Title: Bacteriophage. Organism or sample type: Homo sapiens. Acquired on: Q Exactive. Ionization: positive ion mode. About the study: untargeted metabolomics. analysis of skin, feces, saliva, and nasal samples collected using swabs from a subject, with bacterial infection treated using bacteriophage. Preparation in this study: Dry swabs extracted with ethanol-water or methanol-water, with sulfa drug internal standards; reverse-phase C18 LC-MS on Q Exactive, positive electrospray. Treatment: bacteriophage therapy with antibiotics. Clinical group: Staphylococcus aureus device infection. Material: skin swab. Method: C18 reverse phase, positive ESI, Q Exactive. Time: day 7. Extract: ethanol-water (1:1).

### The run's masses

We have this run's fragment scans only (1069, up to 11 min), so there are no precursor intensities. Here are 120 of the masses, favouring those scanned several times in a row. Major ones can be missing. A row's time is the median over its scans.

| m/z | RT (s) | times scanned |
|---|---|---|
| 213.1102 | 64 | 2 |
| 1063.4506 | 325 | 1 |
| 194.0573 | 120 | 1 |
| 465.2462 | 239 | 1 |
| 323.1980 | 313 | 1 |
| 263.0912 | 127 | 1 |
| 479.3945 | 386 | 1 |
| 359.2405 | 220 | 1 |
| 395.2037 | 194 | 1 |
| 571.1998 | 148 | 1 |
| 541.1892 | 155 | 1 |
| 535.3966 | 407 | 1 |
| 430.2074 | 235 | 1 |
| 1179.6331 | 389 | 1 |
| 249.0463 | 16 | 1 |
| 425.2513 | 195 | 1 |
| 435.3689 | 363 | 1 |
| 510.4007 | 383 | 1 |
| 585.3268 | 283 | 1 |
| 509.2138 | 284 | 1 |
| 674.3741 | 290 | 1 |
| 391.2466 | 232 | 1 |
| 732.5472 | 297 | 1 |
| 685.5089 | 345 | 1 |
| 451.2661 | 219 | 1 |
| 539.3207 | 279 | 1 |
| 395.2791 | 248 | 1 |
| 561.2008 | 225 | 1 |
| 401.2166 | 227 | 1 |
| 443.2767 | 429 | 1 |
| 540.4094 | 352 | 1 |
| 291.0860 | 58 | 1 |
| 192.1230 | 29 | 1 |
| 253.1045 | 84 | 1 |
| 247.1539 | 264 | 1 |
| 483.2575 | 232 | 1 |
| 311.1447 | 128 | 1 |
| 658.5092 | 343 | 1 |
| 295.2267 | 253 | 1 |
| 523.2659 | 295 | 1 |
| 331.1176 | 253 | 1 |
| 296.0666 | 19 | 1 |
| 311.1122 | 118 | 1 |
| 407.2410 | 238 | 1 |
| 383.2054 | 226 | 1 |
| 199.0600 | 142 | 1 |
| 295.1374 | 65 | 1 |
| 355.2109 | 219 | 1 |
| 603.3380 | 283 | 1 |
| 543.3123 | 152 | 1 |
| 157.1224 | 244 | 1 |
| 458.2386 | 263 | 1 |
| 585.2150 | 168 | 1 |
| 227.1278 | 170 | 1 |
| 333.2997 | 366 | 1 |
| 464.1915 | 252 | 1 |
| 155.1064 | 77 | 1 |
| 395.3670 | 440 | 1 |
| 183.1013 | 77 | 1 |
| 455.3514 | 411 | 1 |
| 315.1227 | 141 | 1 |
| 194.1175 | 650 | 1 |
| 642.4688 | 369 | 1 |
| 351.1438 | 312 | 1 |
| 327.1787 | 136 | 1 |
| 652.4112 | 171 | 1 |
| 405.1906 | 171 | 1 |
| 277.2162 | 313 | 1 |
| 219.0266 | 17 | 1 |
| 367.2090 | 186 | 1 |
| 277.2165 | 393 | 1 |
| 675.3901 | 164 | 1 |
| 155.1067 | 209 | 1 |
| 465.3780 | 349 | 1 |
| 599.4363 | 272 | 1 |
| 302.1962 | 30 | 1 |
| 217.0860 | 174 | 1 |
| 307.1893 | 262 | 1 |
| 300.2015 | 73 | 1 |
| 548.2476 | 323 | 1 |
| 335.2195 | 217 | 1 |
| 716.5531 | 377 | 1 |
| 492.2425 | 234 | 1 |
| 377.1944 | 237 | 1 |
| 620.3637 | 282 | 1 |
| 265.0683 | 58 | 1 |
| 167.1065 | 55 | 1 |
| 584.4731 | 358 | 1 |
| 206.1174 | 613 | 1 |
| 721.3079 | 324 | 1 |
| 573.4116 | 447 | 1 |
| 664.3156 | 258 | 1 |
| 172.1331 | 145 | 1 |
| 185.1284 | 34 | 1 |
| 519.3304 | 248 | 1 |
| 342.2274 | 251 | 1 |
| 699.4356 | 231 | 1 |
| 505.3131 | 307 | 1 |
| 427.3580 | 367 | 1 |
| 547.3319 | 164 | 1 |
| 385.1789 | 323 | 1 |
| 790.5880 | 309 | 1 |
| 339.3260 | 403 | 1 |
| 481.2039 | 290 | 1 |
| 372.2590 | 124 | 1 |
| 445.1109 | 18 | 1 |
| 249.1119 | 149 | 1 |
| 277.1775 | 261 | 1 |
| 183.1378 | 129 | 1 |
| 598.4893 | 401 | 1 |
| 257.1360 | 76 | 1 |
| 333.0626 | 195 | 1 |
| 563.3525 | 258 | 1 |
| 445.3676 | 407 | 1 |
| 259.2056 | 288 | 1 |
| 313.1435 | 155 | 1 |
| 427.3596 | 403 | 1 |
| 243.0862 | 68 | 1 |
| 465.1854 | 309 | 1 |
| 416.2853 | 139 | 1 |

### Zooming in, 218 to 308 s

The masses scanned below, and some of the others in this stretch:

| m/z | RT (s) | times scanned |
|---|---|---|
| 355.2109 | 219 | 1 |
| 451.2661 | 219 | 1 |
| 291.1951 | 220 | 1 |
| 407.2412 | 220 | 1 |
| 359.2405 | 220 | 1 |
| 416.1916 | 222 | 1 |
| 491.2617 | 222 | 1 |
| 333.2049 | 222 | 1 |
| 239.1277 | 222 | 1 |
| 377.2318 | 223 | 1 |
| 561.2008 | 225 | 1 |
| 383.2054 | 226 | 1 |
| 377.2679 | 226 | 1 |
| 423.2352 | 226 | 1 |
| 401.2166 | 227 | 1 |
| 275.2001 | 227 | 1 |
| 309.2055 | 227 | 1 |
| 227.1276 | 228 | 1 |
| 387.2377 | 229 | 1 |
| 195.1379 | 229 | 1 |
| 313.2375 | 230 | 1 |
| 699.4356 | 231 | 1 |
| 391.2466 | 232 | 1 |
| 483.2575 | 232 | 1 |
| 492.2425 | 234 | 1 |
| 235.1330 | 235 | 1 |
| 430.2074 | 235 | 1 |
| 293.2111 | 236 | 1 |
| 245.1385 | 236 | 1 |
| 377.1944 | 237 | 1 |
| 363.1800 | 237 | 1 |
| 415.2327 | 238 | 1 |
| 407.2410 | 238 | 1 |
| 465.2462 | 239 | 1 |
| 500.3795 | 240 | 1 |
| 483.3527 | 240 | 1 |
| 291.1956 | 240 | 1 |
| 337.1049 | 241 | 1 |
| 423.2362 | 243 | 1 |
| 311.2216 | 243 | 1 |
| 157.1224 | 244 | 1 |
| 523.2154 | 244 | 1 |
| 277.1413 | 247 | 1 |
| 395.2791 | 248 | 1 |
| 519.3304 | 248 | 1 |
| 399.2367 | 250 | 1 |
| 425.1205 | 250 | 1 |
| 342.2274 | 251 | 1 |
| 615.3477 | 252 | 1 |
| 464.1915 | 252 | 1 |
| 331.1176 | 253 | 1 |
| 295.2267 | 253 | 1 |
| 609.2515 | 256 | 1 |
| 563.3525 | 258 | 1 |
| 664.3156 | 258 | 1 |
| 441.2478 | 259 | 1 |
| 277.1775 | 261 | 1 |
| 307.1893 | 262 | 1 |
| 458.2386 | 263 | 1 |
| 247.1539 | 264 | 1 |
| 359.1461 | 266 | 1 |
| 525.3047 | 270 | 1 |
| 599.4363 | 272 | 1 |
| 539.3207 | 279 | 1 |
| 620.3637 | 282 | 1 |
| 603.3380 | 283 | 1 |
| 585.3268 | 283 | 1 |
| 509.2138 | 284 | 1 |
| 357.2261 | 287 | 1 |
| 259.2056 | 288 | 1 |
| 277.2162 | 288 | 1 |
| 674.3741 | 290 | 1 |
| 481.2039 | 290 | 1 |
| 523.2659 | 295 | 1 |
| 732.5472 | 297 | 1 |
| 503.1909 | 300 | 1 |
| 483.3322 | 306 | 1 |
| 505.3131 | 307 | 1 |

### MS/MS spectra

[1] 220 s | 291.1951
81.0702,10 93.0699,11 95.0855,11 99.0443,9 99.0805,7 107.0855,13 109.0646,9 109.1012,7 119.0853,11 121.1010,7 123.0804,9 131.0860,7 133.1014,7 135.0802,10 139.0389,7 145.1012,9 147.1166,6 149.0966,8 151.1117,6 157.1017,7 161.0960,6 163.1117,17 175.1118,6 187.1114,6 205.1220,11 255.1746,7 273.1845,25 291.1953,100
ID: The ion is C18H27O3+. Estimated probability 1.00.
Ranked candidates for C18H26O3 [M+H]+:
- 12-[(1Z,3Z)-hexa-1,3-dienoxy]dodeca-6,9,11-trienoic acid, CCC=CC=COC=CC=CCC=CCCCCC(=O)O 0.07
- Ecklonialactone A, CCC1OC(=O)CCCCC=CCC=CC2C1CC1OC12 0.05
- other 0.88
Assigned peaks:
- 81.0702 C6H9+
- 93.0699 C7H9+
- 95.0855 C7H11+
- 99.0443 C5H7O2+
- 99.0805 C6H11O+
- 107.0855 C8H11+
- 109.0646 C7H9O+
- 109.1012 C8H13+
- 119.0853 C9H11+
- 121.1010 C9H13+
- 123.0804 C8H11O+
- 131.0860 C10H11+
- 133.1014 C10H13+
- 135.0802 C9H11O+
- 139.0389 C7H7O3+
- 145.1012 C11H13+
- 147.1166 C11H15+
- 149.0966 C10H13O+
- 151.1117 C10H15O+
- 157.1017 C12H13+
- 161.0960 C11H13O+
- 163.1117 C11H15O+
- 175.1118 C12H15O+
- 187.1114 C13H15O+
- 205.1220 C13H17O2+ loss of C5H10O
- 255.1746 C18H23O+ loss of 2 H2O
- 273.1845 C18H25O2+ loss of H2O
- 291.1953 precursor

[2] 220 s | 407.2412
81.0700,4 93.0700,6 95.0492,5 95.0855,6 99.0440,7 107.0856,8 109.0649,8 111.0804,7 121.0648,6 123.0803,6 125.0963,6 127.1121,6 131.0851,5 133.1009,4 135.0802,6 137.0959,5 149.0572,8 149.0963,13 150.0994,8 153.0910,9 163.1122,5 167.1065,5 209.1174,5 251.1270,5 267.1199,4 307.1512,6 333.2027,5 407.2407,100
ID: Ion formula probably C21H36NaO6+. A better scan would help confirm this. Estimated probability 0.56.
Assigned peaks:
- 81.0700 C6H9+
- 93.0700 C7H9+
- 95.0492 C6H7O+
- 95.0855 C7H11+
- 99.0440 C5H7O2+
- 107.0856 C8H11+
- 109.0649 C7H9O+
- 111.0804 C7H11O+
- 121.0648 C8H9O+
- 123.0803 C8H11O+
- 125.0963 C8H13O+
- 127.1121 C8H15O+
- 131.0851 C10H11+
- 133.1009 C10H13+
- 135.0802 C9H11O+
- 137.0959 C9H13O+
- 149.0572 C7H10NaO2+
- 149.0963 C10H13O+
- 153.0910 C9H13O2+
- 163.1122 C11H15O+
- 167.1065 C10H15O2+
- 209.1174 C12H17O3+
- 251.1270 C14H19O4+
- 267.1199 C12H20NaO5+
- 307.1512 C15H24NaO5+
- 333.2027 C18H30NaO4+ loss of C3H6O2
- 407.2407 precursor

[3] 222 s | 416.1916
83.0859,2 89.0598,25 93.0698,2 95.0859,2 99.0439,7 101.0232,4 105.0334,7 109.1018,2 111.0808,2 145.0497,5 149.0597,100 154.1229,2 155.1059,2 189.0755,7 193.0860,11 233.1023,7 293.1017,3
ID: Likely formula C19H26O9 ([M+NH4]+, ion C19H30NO9+). Estimated probability 0.98. Likely class: Benzene and substituted derivatives.
Ranked candidates for C19H26O9 [M+NH4]+:
- O=C(CCC(=O)OCCOCCOC(=O)c1ccccc1)OCCOCCO (in silico) 0.21
- other 0.79
Assigned peaks:
- 89.0598 C4H9O2+
- 99.0439 C5H7O2+
- 101.0232 C4H5O3+
- 105.0334 C7H5O+
- 145.0497 C6H9O4+
- 149.0597 C9H9O2+
- 189.0755 C8H13O5+
- 193.0860 C11H13O3+
- 233.1023 C10H17O6+

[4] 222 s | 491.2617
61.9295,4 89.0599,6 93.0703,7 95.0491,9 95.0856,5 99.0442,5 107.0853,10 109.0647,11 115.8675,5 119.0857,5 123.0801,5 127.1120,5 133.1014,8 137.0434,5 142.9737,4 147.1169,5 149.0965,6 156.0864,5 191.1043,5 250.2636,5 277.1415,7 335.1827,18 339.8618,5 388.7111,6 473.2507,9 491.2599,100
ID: Ion formula probably C25H40NaO8+. Estimated probability 0.87.
Assigned peaks:
- 89.0599 C4H9O2+
- 93.0703 C7H9+
- 95.0491 C6H7O+
- 95.0856 C7H11+
- 99.0442 C5H7O2+
- 107.0853 C8H11+
- 109.0647 C7H9O+
- 119.0857 C9H11+
- 123.0801 C8H11O+
- 127.1120 C8H15O+
- 133.1014 C10H13+
- 147.1169 C11H15+
- 149.0965 C10H13O+
- 191.1043 C10H16NaO2+
- 277.1415 C14H22NaO4+
- 335.1827 C17H28NaO5+
- 473.2507 C25H38NaO7+ loss of H2O
- 491.2599 precursor

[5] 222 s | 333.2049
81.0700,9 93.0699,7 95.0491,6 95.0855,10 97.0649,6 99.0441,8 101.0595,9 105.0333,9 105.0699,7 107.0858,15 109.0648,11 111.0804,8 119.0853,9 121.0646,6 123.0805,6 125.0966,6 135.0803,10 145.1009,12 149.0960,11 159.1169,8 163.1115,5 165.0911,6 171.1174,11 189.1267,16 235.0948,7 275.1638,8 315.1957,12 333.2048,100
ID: The ion is C20H29O4+. Estimated probability 1.00.
Assigned peaks:
- 81.0700 C6H9+
- 93.0699 C7H9+
- 95.0491 C6H7O+
- 95.0855 C7H11+
- 97.0649 C6H9O+
- 99.0441 C5H7O2+
- 101.0595 C5H9O2+
- 105.0333 C7H5O+
- 105.0699 C8H9+
- 107.0858 C8H11+
- 109.0648 C7H9O+
- 111.0804 C7H11O+
- 119.0853 C9H11+
- 121.0646 C8H9O+
- 123.0805 C8H11O+
- 125.0966 C8H13O+
- 135.0803 C9H11O+
- 145.1009 C11H13+
- 149.0960 C10H13O+
- 159.1169 C12H15+
- 163.1115 C11H15O+
- 165.0911 C10H13O2+
- 171.1174 C13H15+
- 189.1267 C13H17O+
- 275.1638 C17H23O3+ loss of C3H6O
- 315.1957 C20H27O3+ loss of H2O
- 333.2048 precursor

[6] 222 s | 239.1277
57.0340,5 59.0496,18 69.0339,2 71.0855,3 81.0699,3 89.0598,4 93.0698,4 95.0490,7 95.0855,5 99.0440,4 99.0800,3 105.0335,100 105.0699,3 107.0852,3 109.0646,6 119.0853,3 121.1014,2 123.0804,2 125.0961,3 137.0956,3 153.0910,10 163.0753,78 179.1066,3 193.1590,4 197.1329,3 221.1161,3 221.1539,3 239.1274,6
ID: Likely formula C13H18O4 ([M+H]+, ion C13H19O4+). Estimated probability 0.97. Likely class: Benzene and substituted derivatives.
Ranked candidates for C13H18O4 [M+H]+:
- 1-(2-hydroxypropoxy)propan-2-yl benzoate, CC(O)COCC(C)OC(=O)c1ccccc1 0.10
- other 0.90
Assigned peaks:
- 57.0340 C3H5O+
- 59.0496 C3H7O+
- 95.0490 C6H7O+
- 95.0855 C7H11+
- 99.0440 C5H7O2+
- 105.0335 C7H5O+
- 109.0646 C7H9O+
- 153.0910 C9H13O2+ loss of C4H6O2
- 163.0753 C10H11O2+ loss of C3H8O2
- 239.1274 precursor

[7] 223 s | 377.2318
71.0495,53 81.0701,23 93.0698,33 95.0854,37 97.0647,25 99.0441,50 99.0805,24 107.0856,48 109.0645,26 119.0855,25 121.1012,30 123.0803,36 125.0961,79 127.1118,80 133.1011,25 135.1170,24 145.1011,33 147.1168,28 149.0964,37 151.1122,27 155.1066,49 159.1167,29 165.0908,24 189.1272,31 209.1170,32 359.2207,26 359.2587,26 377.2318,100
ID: Ion formula probably C22H33O5+. Estimated probability 0.84.
Assigned peaks:
- 71.0495 C4H7O+
- 81.0701 C6H9+
- 93.0698 C7H9+
- 95.0854 C7H11+
- 97.0647 C6H9O+
- 99.0441 C5H7O2+
- 99.0805 C6H11O+
- 107.0856 C8H11+
- 109.0645 C7H9O+
- 119.0855 C9H11+
- 121.1012 C9H13+
- 123.0803 C8H11O+
- 125.0961 C8H13O+
- 127.1118 C8H15O+
- 133.1011 C10H13+
- 135.1170 C10H15+
- 145.1011 C11H13+
- 147.1168 C11H15+
- 149.0964 C10H13O+
- 151.1122 C10H15O+
- 155.1066 C9H15O2+
- 159.1167 C12H15+
- 165.0908 C10H13O2+
- 189.1272 C13H17O+
- 209.1170 C12H17O3+
- 359.2207 C22H31O4+ loss of H2O
- 377.2318 precursor

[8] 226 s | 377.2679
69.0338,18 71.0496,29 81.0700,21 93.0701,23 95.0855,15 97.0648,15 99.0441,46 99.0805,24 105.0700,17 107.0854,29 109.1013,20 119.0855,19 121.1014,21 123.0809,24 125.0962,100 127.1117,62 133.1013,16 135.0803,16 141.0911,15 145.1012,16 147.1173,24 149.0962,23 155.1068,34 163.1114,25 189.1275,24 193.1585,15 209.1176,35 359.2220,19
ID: Formula only (level 4): ion C23H37O4+; adduct uncertain.
Assigned peaks:
- 69.0338 C4H5O+
- 71.0496 C4H7O+
- 81.0700 C6H9+
- 93.0701 C7H9+
- 95.0855 C7H11+
- 97.0648 C6H9O+
- 99.0441 C5H7O2+
- 99.0805 C6H11O+
- 105.0700 C8H9+
- 107.0854 C8H11+
- 109.1013 C8H13+
- 119.0855 C9H11+
- 121.1014 C9H13+
- 123.0809 C8H11O+
- 125.0962 C8H13O+
- 127.1117 C8H15O+
- 133.1013 C10H13+
- 135.0803 C9H11O+
- 141.0911 C8H13O2+
- 145.1012 C11H13+
- 147.1173 C11H15+
- 149.0962 C10H13O+
- 155.1068 C9H15O2+
- 163.1114 C11H15O+
- 189.1275 C13H17O+
- 193.1585 C13H21O+
- 209.1176 C12H17O3+

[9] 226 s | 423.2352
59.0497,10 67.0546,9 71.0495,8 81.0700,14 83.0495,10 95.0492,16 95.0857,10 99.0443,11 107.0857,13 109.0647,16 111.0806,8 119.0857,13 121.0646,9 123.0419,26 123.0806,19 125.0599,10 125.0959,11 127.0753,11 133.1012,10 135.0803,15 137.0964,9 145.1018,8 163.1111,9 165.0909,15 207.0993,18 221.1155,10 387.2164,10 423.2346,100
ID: Ion formula probably C21H36NaO7+. Estimated probability 0.83.
Assigned peaks:
- 59.0497 C3H7O+
- 67.0546 C5H7+
- 71.0495 C4H7O+
- 81.0700 C6H9+
- 83.0495 C5H7O+
- 95.0492 C6H7O+
- 95.0857 C7H11+
- 99.0443 C5H7O2+
- 107.0857 C8H11+
- 109.0647 C7H9O+
- 111.0806 C7H11O+
- 119.0857 C9H11+
- 121.0646 C8H9O+
- 123.0419 C5H8NaO2+
- 123.0806 C8H11O+
- 125.0599 C7H9O2+
- 125.0959 C8H13O+
- 127.0753 C7H11O2+
- 133.1012 C10H13+
- 135.0803 C9H11O+
- 137.0964 C9H13O+
- 145.1018 C11H13+
- 163.1111 C11H15O+
- 165.0909 C10H13O2+
- 207.0993 C10H16NaO3+
- 221.1155 C11H18NaO3+
- 423.2346 precursor

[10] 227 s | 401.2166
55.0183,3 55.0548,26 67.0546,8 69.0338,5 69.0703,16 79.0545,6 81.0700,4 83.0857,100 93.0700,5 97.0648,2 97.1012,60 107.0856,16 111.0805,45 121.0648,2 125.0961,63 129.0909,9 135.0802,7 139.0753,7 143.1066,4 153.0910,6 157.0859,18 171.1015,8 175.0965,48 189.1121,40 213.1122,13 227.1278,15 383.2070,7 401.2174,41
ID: Ion formula probably C20H33O8+. Estimated probability 0.70.
Assigned peaks:
- 55.0548 C4H7+
- 67.0546 C5H7+
- 69.0338 C4H5O+
- 69.0703 C5H9+
- 79.0545 C6H7+
- 81.0700 C6H9+
- 83.0857 C6H11+
- 93.0700 C7H9+
- 97.1012 C7H13+
- 107.0856 C8H11+
- 111.0805 C7H11O+
- 125.0961 C8H13O+
- 129.0909 C7H13O2+
- 135.0802 C9H11O+
- 139.0753 C8H11O2+
- 153.0910 C9H13O2+
- 157.0859 C8H13O3+
- 171.1015 C9H15O3+
- 175.0965 C8H15O4+
- 189.1121 C9H17O4+
- 213.1122 C11H17O4+
- 227.1278 C12H19O4+
- 383.2070 C20H31O7+ loss of H2O
- 401.2174 precursor

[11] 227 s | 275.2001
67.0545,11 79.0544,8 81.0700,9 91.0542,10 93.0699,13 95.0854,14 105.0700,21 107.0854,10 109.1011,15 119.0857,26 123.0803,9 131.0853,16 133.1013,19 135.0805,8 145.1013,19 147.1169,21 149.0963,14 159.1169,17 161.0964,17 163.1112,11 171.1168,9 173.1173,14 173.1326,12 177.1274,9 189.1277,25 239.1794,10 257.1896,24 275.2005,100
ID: The ion is C18H27O2+. Estimated probability 1.00.
Assigned peaks:
- 67.0545 C5H7+
- 79.0544 C6H7+
- 81.0700 C6H9+
- 91.0542 C7H7+
- 93.0699 C7H9+
- 95.0854 C7H11+
- 105.0700 C8H9+
- 107.0854 C8H11+
- 109.1011 C8H13+
- 119.0857 C9H11+
- 123.0803 C8H11O+
- 131.0853 C10H11+
- 133.1013 C10H13+
- 135.0805 C9H11O+
- 145.1013 C11H13+
- 147.1169 C11H15+
- 149.0963 C10H13O+
- 159.1169 C12H15+
- 161.0964 C11H13O+
- 163.1112 C11H15O+
- 171.1168 C13H15+
- 173.1326 C13H17+
- 177.1274 C12H17O+ loss of C6H10O
- 189.1277 C13H17O+ loss of C5H10O
- 239.1794 C18H23+ loss of 2 H2O
- 257.1896 C18H25O+ loss of H2O
- 275.2005 precursor

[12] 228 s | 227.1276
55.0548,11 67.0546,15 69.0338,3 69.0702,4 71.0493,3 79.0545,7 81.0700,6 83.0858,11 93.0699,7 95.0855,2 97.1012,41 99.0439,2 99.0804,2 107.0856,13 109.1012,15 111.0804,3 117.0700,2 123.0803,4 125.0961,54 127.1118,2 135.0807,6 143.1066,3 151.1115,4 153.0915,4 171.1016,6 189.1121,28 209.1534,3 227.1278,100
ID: The ion is C12H19O4+. Estimated probability 1.00.
Assigned peaks:
- 55.0548 C4H7+
- 67.0546 C5H7+
- 69.0338 C4H5O+
- 69.0702 C5H9+
- 71.0493 C4H7O+
- 79.0545 C6H7+
- 81.0700 C6H9+
- 83.0858 C6H11+
- 93.0699 C7H9+
- 95.0855 C7H11+
- 97.1012 C7H13+
- 99.0804 C6H11O+
- 107.0856 C8H11+
- 109.1012 C8H13+
- 111.0804 C7H11O+
- 117.0700 C9H9+
- 123.0803 C8H11O+
- 125.0961 C8H13O+
- 127.1118 C8H15O+
- 135.0807 C9H11O+ loss of C3H8O3
- 143.1066 C8H15O2+ loss of C4H4O2
- 151.1115 C10H15O+ loss of C2H4O3
- 153.0915 C9H13O2+ loss of C3H6O2
- 171.1016 C9H15O3+ loss of C3H4O
- 189.1121 C9H17O4+ loss of C3H2
- 227.1278 precursor

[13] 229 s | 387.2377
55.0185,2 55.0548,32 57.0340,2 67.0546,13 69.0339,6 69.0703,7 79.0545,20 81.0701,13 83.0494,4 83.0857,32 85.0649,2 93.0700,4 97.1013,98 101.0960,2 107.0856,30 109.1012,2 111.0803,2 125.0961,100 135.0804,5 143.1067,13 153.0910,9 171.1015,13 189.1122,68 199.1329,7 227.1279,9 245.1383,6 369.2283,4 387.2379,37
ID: The ion is C20H35O7+. Estimated probability 1.00.
Assigned peaks:
- 55.0548 C4H7+
- 67.0546 C5H7+
- 69.0339 C4H5O+
- 69.0703 C5H9+
- 79.0545 C6H7+
- 81.0701 C6H9+
- 83.0494 C5H7O+
- 83.0857 C6H11+
- 97.1013 C7H13+
- 107.0856 C8H11+
- 125.0961 C8H13O+
- 135.0804 C9H11O+
- 143.1067 C8H15O2+
- 153.0910 C9H13O2+
- 171.1015 C9H15O3+
- 189.1122 C9H17O4+
- 199.1329 C11H19O3+
- 227.1279 C12H19O4+
- 245.1383 C12H21O5+
- 369.2283 C20H33O6+ loss of H2O
- 387.2379 precursor

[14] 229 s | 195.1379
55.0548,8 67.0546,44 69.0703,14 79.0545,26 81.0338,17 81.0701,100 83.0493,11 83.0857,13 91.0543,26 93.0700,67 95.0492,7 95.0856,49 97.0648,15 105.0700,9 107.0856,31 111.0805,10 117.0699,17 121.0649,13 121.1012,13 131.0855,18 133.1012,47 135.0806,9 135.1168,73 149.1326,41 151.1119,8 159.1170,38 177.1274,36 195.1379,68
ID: The ion is C12H19O2+. Estimated probability 1.00.
Assigned peaks:
- 55.0548 C4H7+
- 67.0546 C5H7+
- 69.0703 C5H9+
- 79.0545 C6H7+
- 81.0338 C5H5O+
- 81.0701 C6H9+
- 83.0493 C5H7O+
- 83.0857 C6H11+
- 91.0543 C7H7+
- 93.0700 C7H9+
- 95.0492 C6H7O+
- 95.0856 C7H11+
- 97.0648 C6H9O+ loss of C6H10O
- 105.0700 C8H9+ loss of C4H10O2
- 107.0856 C8H11+ loss of C4H8O2
- 111.0805 C7H11O+ loss of C5H8O
- 117.0699 C9H9+
- 121.0649 C8H9O+ loss of C4H10O
- 121.1012 C9H13+ loss of C3H6O2
- 131.0855 C10H11+
- 133.1012 C10H13+ loss of C2H6O2
- 135.0806 C9H11O+ loss of C3H8O
- 135.1168 C10H15+ loss of C2H4O2
- 149.1326 C11H17+ loss of CH2O2
- 151.1119 C10H15O+ loss of C2H4O
- 159.1170 C12H15+ loss of 2 H2O
- 177.1274 C12H17O+ loss of H2O
- 195.1379 precursor

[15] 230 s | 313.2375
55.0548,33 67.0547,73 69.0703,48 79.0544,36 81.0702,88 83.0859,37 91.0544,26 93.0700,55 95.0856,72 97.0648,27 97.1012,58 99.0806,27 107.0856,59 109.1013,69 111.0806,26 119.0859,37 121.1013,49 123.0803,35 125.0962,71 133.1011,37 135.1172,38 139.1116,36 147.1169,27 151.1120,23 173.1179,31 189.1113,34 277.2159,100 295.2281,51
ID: The ion is C18H33O4+. Estimated probability 1.00.
Assigned peaks:
- 55.0548 C4H7+
- 67.0547 C5H7+
- 69.0703 C5H9+
- 79.0544 C6H7+
- 81.0702 C6H9+
- 83.0859 C6H11+
- 91.0544 C7H7+
- 93.0700 C7H9+
- 95.0856 C7H11+
- 97.0648 C6H9O+
- 97.1012 C7H13+
- 99.0806 C6H11O+
- 107.0856 C8H11+
- 109.1013 C8H13+
- 111.0806 C7H11O+
- 119.0859 C9H11+
- 121.1013 C9H13+
- 123.0803 C8H11O+
- 125.0962 C8H13O+
- 133.1011 C10H13+
- 135.1172 C10H15+
- 139.1116 C9H15O+
- 147.1169 C11H15+
- 151.1120 C10H15O+
- 173.1179 C9H17O3+
- 189.1113 C9H17O4+
- 277.2159 C18H29O2+ loss of 2 H2O

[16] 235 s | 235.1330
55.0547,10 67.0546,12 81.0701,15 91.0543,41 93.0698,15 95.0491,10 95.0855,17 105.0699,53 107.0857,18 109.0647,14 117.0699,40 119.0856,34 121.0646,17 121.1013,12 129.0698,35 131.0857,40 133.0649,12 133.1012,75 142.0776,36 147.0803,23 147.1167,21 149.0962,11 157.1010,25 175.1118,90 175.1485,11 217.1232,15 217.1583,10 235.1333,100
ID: The ion is C14H19O3+. Estimated probability 1.00.
Assigned peaks:
- 55.0547 C4H7+
- 67.0546 C5H7+
- 81.0701 C6H9+
- 91.0543 C7H7+
- 93.0698 C7H9+
- 95.0491 C6H7O+
- 95.0855 C7H11+
- 105.0699 C8H9+
- 107.0857 C8H11+
- 109.0647 C7H9O+
- 117.0699 C9H9+
- 119.0856 C9H11+
- 121.0646 C8H9O+
- 121.1013 C9H13+
- 129.0698 C10H9+
- 131.0857 C10H11+
- 133.0649 C9H9O+
- 133.1012 C10H13+
- 142.0776 C11H10+•
- 147.0803 C10H11O+ loss of C4H8O2
- 147.1167 C11H15+ loss of C3H4O3
- 149.0962 C10H13O+ loss of C4H6O2
- 157.1010 C12H13+ loss of C2H6O3
- 175.1118 C12H15O+ loss of C2H4O2
- 217.1232 C14H17O2+ loss of H2O
- 235.1333 precursor

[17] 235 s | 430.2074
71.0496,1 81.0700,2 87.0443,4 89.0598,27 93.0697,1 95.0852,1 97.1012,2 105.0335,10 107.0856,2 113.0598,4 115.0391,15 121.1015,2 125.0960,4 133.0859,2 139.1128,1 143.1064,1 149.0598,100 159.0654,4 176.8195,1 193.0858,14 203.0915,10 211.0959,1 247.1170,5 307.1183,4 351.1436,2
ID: Likely formula C20H28O9 ([M+NH4]+, ion C20H32NO9+). Estimated probability 0.95. Likely class: Benzene and substituted derivatives.
Ranked candidates for C20H28O9 [M+NH4]+:
- O=C(CCCC(=O)OCCOCCOC(=O)c1ccccc1)OCCOCCO (in silico) 0.11
- other 0.89
Assigned peaks:
- 89.0598 C4H9O2+
- 105.0335 C7H5O+
- 113.0598 C6H9O2+
- 115.0391 C5H7O3+
- 125.0960 C8H13O+
- 149.0598 C9H9O2+
- 193.0858 C11H13O3+
- 203.0915 C9H15O5+
- 247.1170 C11H19O6+

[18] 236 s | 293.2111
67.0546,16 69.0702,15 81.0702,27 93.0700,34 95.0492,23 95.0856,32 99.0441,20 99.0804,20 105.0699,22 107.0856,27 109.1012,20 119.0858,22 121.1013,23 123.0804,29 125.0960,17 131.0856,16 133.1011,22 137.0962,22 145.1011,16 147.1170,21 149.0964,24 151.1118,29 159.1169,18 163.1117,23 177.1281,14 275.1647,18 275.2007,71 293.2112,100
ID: The ion is C18H29O3+. Estimated probability 1.00. Likely class: Fatty Acyls.
Assigned peaks:
- 67.0546 C5H7+
- 69.0702 C5H9+
- 81.0702 C6H9+
- 93.0700 C7H9+
- 95.0492 C6H7O+
- 95.0856 C7H11+
- 99.0441 C5H7O2+
- 99.0804 C6H11O+
- 105.0699 C8H9+
- 107.0856 C8H11+
- 109.1012 C8H13+
- 119.0858 C9H11+
- 121.1013 C9H13+
- 123.0804 C8H11O+
- 125.0960 C8H13O+
- 131.0856 C10H11+
- 133.1011 C10H13+
- 137.0962 C9H13O+
- 145.1011 C11H13+
- 147.1170 C11H15+
- 149.0964 C10H13O+
- 151.1118 C10H15O+
- 159.1169 C12H15+
- 163.1117 C11H15O+
- 177.1281 C12H17O+
- 275.2007 C18H27O2+ loss of H2O
- 293.2112 precursor

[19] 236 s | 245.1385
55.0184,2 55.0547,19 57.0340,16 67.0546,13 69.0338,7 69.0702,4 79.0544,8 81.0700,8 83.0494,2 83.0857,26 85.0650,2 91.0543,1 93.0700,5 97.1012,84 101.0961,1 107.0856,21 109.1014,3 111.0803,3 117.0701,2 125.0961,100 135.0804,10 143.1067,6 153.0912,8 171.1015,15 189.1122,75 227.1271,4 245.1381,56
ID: Level 3: related to the [M+H]+ ion of Diethyl 2-methyl-3-oxosuccinate, CCOC(=O)C(=O)C(C)C(=O)OCC, with +C3H6 (+42.0470 Da). (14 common, 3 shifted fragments) Formula C12H20O5, [M+H]+. The link is tentative.
Assigned peaks:
- 55.0547 C4H7+
- 57.0340 C3H5O+
- 67.0546 C5H7+
- 69.0338 C4H5O+
- 69.0702 C5H9+
- 79.0544 C6H7+
- 81.0700 C6H9+
- 83.0857 C6H11+
- 93.0700 C7H9+
- 97.1012 C7H13+
- 101.0961 C6H13O+
- 107.0856 C8H11+
- 109.1014 C8H13+
- 111.0803 C7H11O+
- 125.0961 C8H13O+
- 135.0804 C9H11O+
- 153.0912 C9H13O2+ loss of C3H8O3
- 171.1015 C9H15O3+ loss of C3H6O2
- 189.1122 C9H17O4+ loss of C3H4O
- 245.1381 precursor

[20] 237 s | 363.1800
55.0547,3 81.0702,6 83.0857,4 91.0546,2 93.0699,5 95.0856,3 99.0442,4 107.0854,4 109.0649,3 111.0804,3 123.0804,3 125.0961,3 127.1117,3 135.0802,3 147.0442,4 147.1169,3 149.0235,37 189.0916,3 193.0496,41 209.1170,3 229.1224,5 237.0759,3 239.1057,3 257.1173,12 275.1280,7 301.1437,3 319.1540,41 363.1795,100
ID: The ion is C20H27O6+. Estimated probability 0.99.
Assigned peaks:
- 55.0547 C4H7+
- 81.0702 C6H9+
- 83.0857 C6H11+
- 91.0546 C7H7+
- 93.0699 C7H9+
- 95.0856 C7H11+
- 99.0442 C5H7O2+
- 107.0854 C8H11+
- 109.0649 C7H9O+
- 111.0804 C7H11O+
- 123.0804 C8H11O+
- 125.0961 C8H13O+
- 127.1117 C8H15O+
- 135.0802 C9H11O+
- 147.0442 C9H7O2+
- 147.1169 C11H15+
- 149.0235 C8H5O3+
- 189.0916 C12H13O2+
- 193.0496 C10H9O4+
- 209.1170 C12H17O3+
- 229.1224 C15H17O2+
- 237.0759 C12H13O5+
- 257.1173 C16H17O3+
- 275.1280 C16H19O4+ loss of C4H8O2
- 301.1437 C18H21O4+ loss of C2H6O2
- 319.1540 C18H23O5+ loss of C2H4O
- 363.1795 precursor

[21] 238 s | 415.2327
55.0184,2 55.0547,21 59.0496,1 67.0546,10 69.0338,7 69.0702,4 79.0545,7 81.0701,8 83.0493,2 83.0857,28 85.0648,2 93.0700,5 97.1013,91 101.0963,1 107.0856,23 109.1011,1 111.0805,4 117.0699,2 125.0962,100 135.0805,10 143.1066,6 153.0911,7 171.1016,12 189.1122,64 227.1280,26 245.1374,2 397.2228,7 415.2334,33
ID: The ion is C21H35O8+. Estimated probability 0.94.
Assigned peaks:
- 55.0547 C4H7+
- 67.0546 C5H7+
- 69.0338 C4H5O+
- 69.0702 C5H9+
- 79.0545 C6H7+
- 81.0701 C6H9+
- 83.0857 C6H11+
- 93.0700 C7H9+
- 97.1013 C7H13+
- 107.0856 C8H11+
- 125.0962 C8H13O+
- 135.0805 C9H11O+
- 143.1066 C8H15O2+
- 153.0911 C9H13O2+
- 171.1016 C9H15O3+
- 189.1122 C9H17O4+
- 227.1280 C12H19O4+
- 397.2228 C21H33O7+ loss of H2O
- 415.2334 precursor

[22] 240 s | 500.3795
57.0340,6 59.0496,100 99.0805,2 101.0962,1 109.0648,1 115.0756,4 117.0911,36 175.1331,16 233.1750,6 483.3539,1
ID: [M+NH4]+ of C24H50O9, probably PPG (8), CC(O)COC(C)COC(C)COC(C)COC(C)COC(C)COC(C)COC(C)CO. Estimated probability 0.72. Likely class: Organooxygen compounds.
Ranked candidates for C24H50O9 [M+NH4]+:
- PPG (8), CC(O)COC(C)COC(C)COC(C)COC(C)COC(C)COC(C)COC(C)CO 0.72
- CC(O)COC(C)COC(C)COC(C)COCC(C)OCC(C)OCC(C)OCC(C)O 0.06
- other 0.22
Assigned peaks:
- 57.0340 C3H5O+
- 59.0496 C3H7O+
- 117.0911 C6H13O2+
- 175.1331 C9H19O3+
- 233.1750 C12H25O4+

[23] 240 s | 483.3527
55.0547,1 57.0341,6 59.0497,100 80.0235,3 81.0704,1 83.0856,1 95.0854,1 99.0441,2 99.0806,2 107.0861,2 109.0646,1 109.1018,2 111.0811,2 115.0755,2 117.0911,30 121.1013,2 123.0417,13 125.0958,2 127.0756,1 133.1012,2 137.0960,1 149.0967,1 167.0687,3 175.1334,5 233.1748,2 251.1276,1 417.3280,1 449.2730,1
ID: Elutes with scan 22, and the two masses fit one molecule, C24H50O9, as [M+NH4]+ there and [M+H]+ here. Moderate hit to PPG (8), CC(O)COC(C)COC(C)COC(C)COC(C)COC(C)COC(C)COC(C)CO; C24H50O9 as [M+H]+. The formula is firmer than the structure. Class: Organic oxygen compounds / Organooxygen compounds.
Assigned peaks:
- 57.0341 C3H5O+
- 59.0497 C3H7O+
- 99.0806 C6H11O+
- 115.0755 C6H11O2+
- 117.0911 C6H13O2+
- 175.1334 C9H19O3+
- 233.1748 C12H25O4+

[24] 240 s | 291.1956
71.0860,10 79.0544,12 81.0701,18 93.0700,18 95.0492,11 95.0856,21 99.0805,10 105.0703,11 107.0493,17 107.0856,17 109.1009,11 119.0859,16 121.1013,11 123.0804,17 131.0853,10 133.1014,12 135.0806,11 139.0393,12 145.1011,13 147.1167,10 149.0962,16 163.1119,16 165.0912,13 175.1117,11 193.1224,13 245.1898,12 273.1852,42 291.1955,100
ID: The ion is C18H27O3+. Estimated probability 1.00.
Assigned peaks:
- 71.0860 C5H11+
- 79.0544 C6H7+
- 81.0701 C6H9+
- 93.0700 C7H9+
- 95.0492 C6H7O+
- 95.0856 C7H11+
- 99.0805 C6H11O+
- 105.0703 C8H9+
- 107.0493 C7H7O+
- 107.0856 C8H11+
- 109.1009 C8H13+
- 119.0859 C9H11+
- 121.1013 C9H13+
- 123.0804 C8H11O+
- 131.0853 C10H11+
- 133.1014 C10H13+
- 135.0806 C9H11O+
- 139.0393 C7H7O3+
- 145.1011 C11H13+
- 147.1167 C11H15+
- 149.0962 C10H13O+
- 163.1119 C11H15O+
- 165.0912 C10H13O2+
- 175.1117 C12H15O+
- 193.1224 C12H17O2+ loss of C6H10O
- 245.1898 C17H25O+ loss of CH2O2
- 273.1852 C18H25O2+ loss of H2O
- 291.1955 precursor

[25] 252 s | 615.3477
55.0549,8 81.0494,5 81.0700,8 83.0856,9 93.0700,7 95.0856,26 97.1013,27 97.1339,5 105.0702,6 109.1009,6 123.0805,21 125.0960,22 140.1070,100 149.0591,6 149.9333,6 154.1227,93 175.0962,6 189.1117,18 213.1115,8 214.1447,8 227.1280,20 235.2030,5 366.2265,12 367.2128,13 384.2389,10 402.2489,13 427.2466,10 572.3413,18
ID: Ion formula probably C30H51N2O11+. Estimated probability 0.59.
Assigned peaks:
- 55.0549 C4H7+
- 81.0700 C6H9+
- 83.0856 C6H11+
- 93.0700 C7H9+
- 95.0856 C7H11+
- 97.1013 C7H13+
- 105.0702 C8H9+
- 109.1009 C8H13+
- 123.0805 C8H11O+
- 125.0960 C8H13O+
- 140.1070 C8H14NO+
- 149.0591 C9H9O2+
- 154.1227 C9H16NO+
- 175.0962 C8H15O4+
- 189.1117 C9H17O4+
- 213.1115 C11H17O4+
- 214.1447 C11H20NO3+
- 227.1280 C12H19O4+
- 366.2265 C20H32NO5+
- 367.2128 C20H31O6+
- 384.2389 C20H34NO6+
- 402.2489 C20H36NO7+
- 572.3413 C29H50NO10+ loss of HNCO

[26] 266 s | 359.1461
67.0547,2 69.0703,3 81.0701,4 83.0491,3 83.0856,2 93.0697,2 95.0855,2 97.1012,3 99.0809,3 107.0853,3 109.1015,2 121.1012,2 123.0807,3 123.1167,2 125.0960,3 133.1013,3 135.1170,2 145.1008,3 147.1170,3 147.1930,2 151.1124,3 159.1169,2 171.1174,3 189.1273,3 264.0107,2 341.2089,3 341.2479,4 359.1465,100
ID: Ion formula probably C18H24NaO6+. Estimated probability 0.59.
Assigned peaks:
- 67.0547 C5H7+
- 69.0703 C5H9+
- 81.0701 C6H9+
- 83.0491 C5H7O+
- 83.0856 C6H11+
- 93.0697 C7H9+
- 95.0855 C7H11+
- 97.1012 C7H13+
- 99.0809 C6H11O+
- 107.0853 C8H11+
- 109.1015 C8H13+
- 121.1012 C9H13+
- 123.0807 C8H11O+
- 123.1167 C9H15+
- 125.0960 C8H13O+
- 133.1013 C10H13+
- 135.1170 C10H15+
- 145.1008 C11H13+
- 147.1170 C11H15+
- 151.1124 C10H15O+
- 159.1169 C12H15+
- 171.1174 C13H15+
- 189.1273 C13H17O+
- 359.1465 precursor

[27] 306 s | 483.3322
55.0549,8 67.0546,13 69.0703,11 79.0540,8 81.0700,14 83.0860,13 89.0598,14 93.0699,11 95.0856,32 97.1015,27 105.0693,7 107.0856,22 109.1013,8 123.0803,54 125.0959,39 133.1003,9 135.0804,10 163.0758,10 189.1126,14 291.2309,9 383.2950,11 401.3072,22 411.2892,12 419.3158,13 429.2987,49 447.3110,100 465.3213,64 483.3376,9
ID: Ion formula probably C27H47O7+. Another ion of the same compound would help confirm this. Estimated probability 0.83.
Assigned peaks:
- 55.0549 C4H7+
- 67.0546 C5H7+
- 69.0703 C5H9+
- 79.0540 C6H7+
- 81.0700 C6H9+
- 83.0860 C6H11+
- 93.0699 C7H9+
- 95.0856 C7H11+
- 97.1015 C7H13+
- 105.0693 C8H9+
- 107.0856 C8H11+
- 109.1013 C8H13+
- 123.0803 C8H11O+
- 125.0959 C8H13O+
- 133.1003 C10H13+
- 135.0804 C9H11O+
- 163.0758 C10H11O2+
- 189.1126 C9H17O4+
- 383.2950 C26H39O2+
- 411.2892 C27H39O3+
- 419.3158 C26H43O4+ loss of CH2O2 + H2O
- 429.2987 C27H41O4+ loss of 3 H2O
- 447.3110 C27H43O5+ loss of 2 H2O
- 465.3213 C27H45O6+ loss of H2O

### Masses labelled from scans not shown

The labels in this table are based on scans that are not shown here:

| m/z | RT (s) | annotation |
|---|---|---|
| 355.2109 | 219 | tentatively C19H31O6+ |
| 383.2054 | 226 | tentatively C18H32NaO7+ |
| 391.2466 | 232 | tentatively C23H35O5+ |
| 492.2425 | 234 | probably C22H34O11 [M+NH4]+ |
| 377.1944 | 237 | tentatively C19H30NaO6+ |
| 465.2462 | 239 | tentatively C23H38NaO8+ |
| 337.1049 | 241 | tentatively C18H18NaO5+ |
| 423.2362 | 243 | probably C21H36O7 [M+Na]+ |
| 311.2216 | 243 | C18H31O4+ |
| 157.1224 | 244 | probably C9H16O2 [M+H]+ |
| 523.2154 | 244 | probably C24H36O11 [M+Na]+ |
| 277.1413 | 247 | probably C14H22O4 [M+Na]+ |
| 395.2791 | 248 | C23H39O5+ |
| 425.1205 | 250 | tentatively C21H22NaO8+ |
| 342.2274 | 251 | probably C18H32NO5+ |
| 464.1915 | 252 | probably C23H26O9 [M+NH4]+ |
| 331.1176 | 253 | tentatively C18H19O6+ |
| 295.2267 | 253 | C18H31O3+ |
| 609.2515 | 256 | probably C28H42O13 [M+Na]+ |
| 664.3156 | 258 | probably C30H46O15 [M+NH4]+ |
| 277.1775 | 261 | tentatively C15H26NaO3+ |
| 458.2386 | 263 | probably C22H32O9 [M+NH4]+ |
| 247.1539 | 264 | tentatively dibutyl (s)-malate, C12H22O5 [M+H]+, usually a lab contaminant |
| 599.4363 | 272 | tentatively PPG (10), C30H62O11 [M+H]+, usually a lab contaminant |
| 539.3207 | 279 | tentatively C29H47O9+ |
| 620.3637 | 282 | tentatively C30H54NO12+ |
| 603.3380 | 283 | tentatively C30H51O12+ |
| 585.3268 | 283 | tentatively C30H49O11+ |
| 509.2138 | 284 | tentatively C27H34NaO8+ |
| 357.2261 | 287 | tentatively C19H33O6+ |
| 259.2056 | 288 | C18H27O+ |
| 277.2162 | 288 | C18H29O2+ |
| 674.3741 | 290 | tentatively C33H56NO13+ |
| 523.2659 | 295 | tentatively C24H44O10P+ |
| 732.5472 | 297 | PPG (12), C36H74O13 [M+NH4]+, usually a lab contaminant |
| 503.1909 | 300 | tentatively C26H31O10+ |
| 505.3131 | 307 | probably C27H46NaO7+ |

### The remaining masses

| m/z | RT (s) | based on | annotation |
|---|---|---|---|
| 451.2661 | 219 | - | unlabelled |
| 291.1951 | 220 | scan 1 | C18H27O3+ |
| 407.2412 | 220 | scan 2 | tentatively C21H36NaO6+ |
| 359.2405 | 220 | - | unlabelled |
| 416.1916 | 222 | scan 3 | probably C19H26O9 [M+NH4]+ |
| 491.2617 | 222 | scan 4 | tentatively C25H40NaO8+ |
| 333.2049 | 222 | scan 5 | C20H29O4+ |
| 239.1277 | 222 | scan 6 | probably C13H18O4 [M+H]+ |
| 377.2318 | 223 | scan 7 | tentatively C22H33O5+ |
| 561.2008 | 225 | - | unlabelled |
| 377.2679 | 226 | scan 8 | C23H37O4+ |
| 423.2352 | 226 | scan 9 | tentatively C21H36NaO7+ |
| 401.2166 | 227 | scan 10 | tentatively C20H33O8+ |
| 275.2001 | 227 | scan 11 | C18H27O2+ |
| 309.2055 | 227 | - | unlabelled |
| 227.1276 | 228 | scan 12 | C12H19O4+ |
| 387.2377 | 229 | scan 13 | C20H35O7+ |
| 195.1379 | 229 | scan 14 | C12H19O2+ |
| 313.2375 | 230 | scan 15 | C18H33O4+ |
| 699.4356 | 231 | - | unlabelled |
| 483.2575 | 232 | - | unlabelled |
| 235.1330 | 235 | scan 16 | C14H19O3+ |
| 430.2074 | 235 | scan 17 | probably C20H28O9 [M+NH4]+ |
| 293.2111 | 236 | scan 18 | C18H29O3+ |
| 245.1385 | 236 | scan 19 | probably C12H20O5 [M+H]+ |
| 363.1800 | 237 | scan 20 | C20H27O6+ |
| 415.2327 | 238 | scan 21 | C21H35O8+ |
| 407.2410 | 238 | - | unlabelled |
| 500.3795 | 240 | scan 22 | likely PPG (8), C24H50O9 [M+NH4]+, usually a lab contaminant |
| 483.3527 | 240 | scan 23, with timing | probably [M+H]+ of the molecule that gives 500.3795 (likely PPG (8)), usually a lab contaminant |
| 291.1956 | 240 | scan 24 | C18H27O3+ |
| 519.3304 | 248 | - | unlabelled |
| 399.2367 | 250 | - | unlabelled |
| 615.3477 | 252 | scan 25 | tentatively C30H51N2O11+ |
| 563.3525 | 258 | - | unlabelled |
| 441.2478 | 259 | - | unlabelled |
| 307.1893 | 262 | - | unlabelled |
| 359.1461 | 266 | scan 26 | tentatively C18H24NaO6+ |
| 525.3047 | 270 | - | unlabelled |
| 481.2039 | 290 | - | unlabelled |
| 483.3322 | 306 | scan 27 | tentatively C27H47O7+ |

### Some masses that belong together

- At 240 s, 2 masses probably come from one molecule, likely PPG (8) (C24H50O9), usually a lab contaminant: 500.3795 [M+NH4]+ and 483.3527 [M+H]+.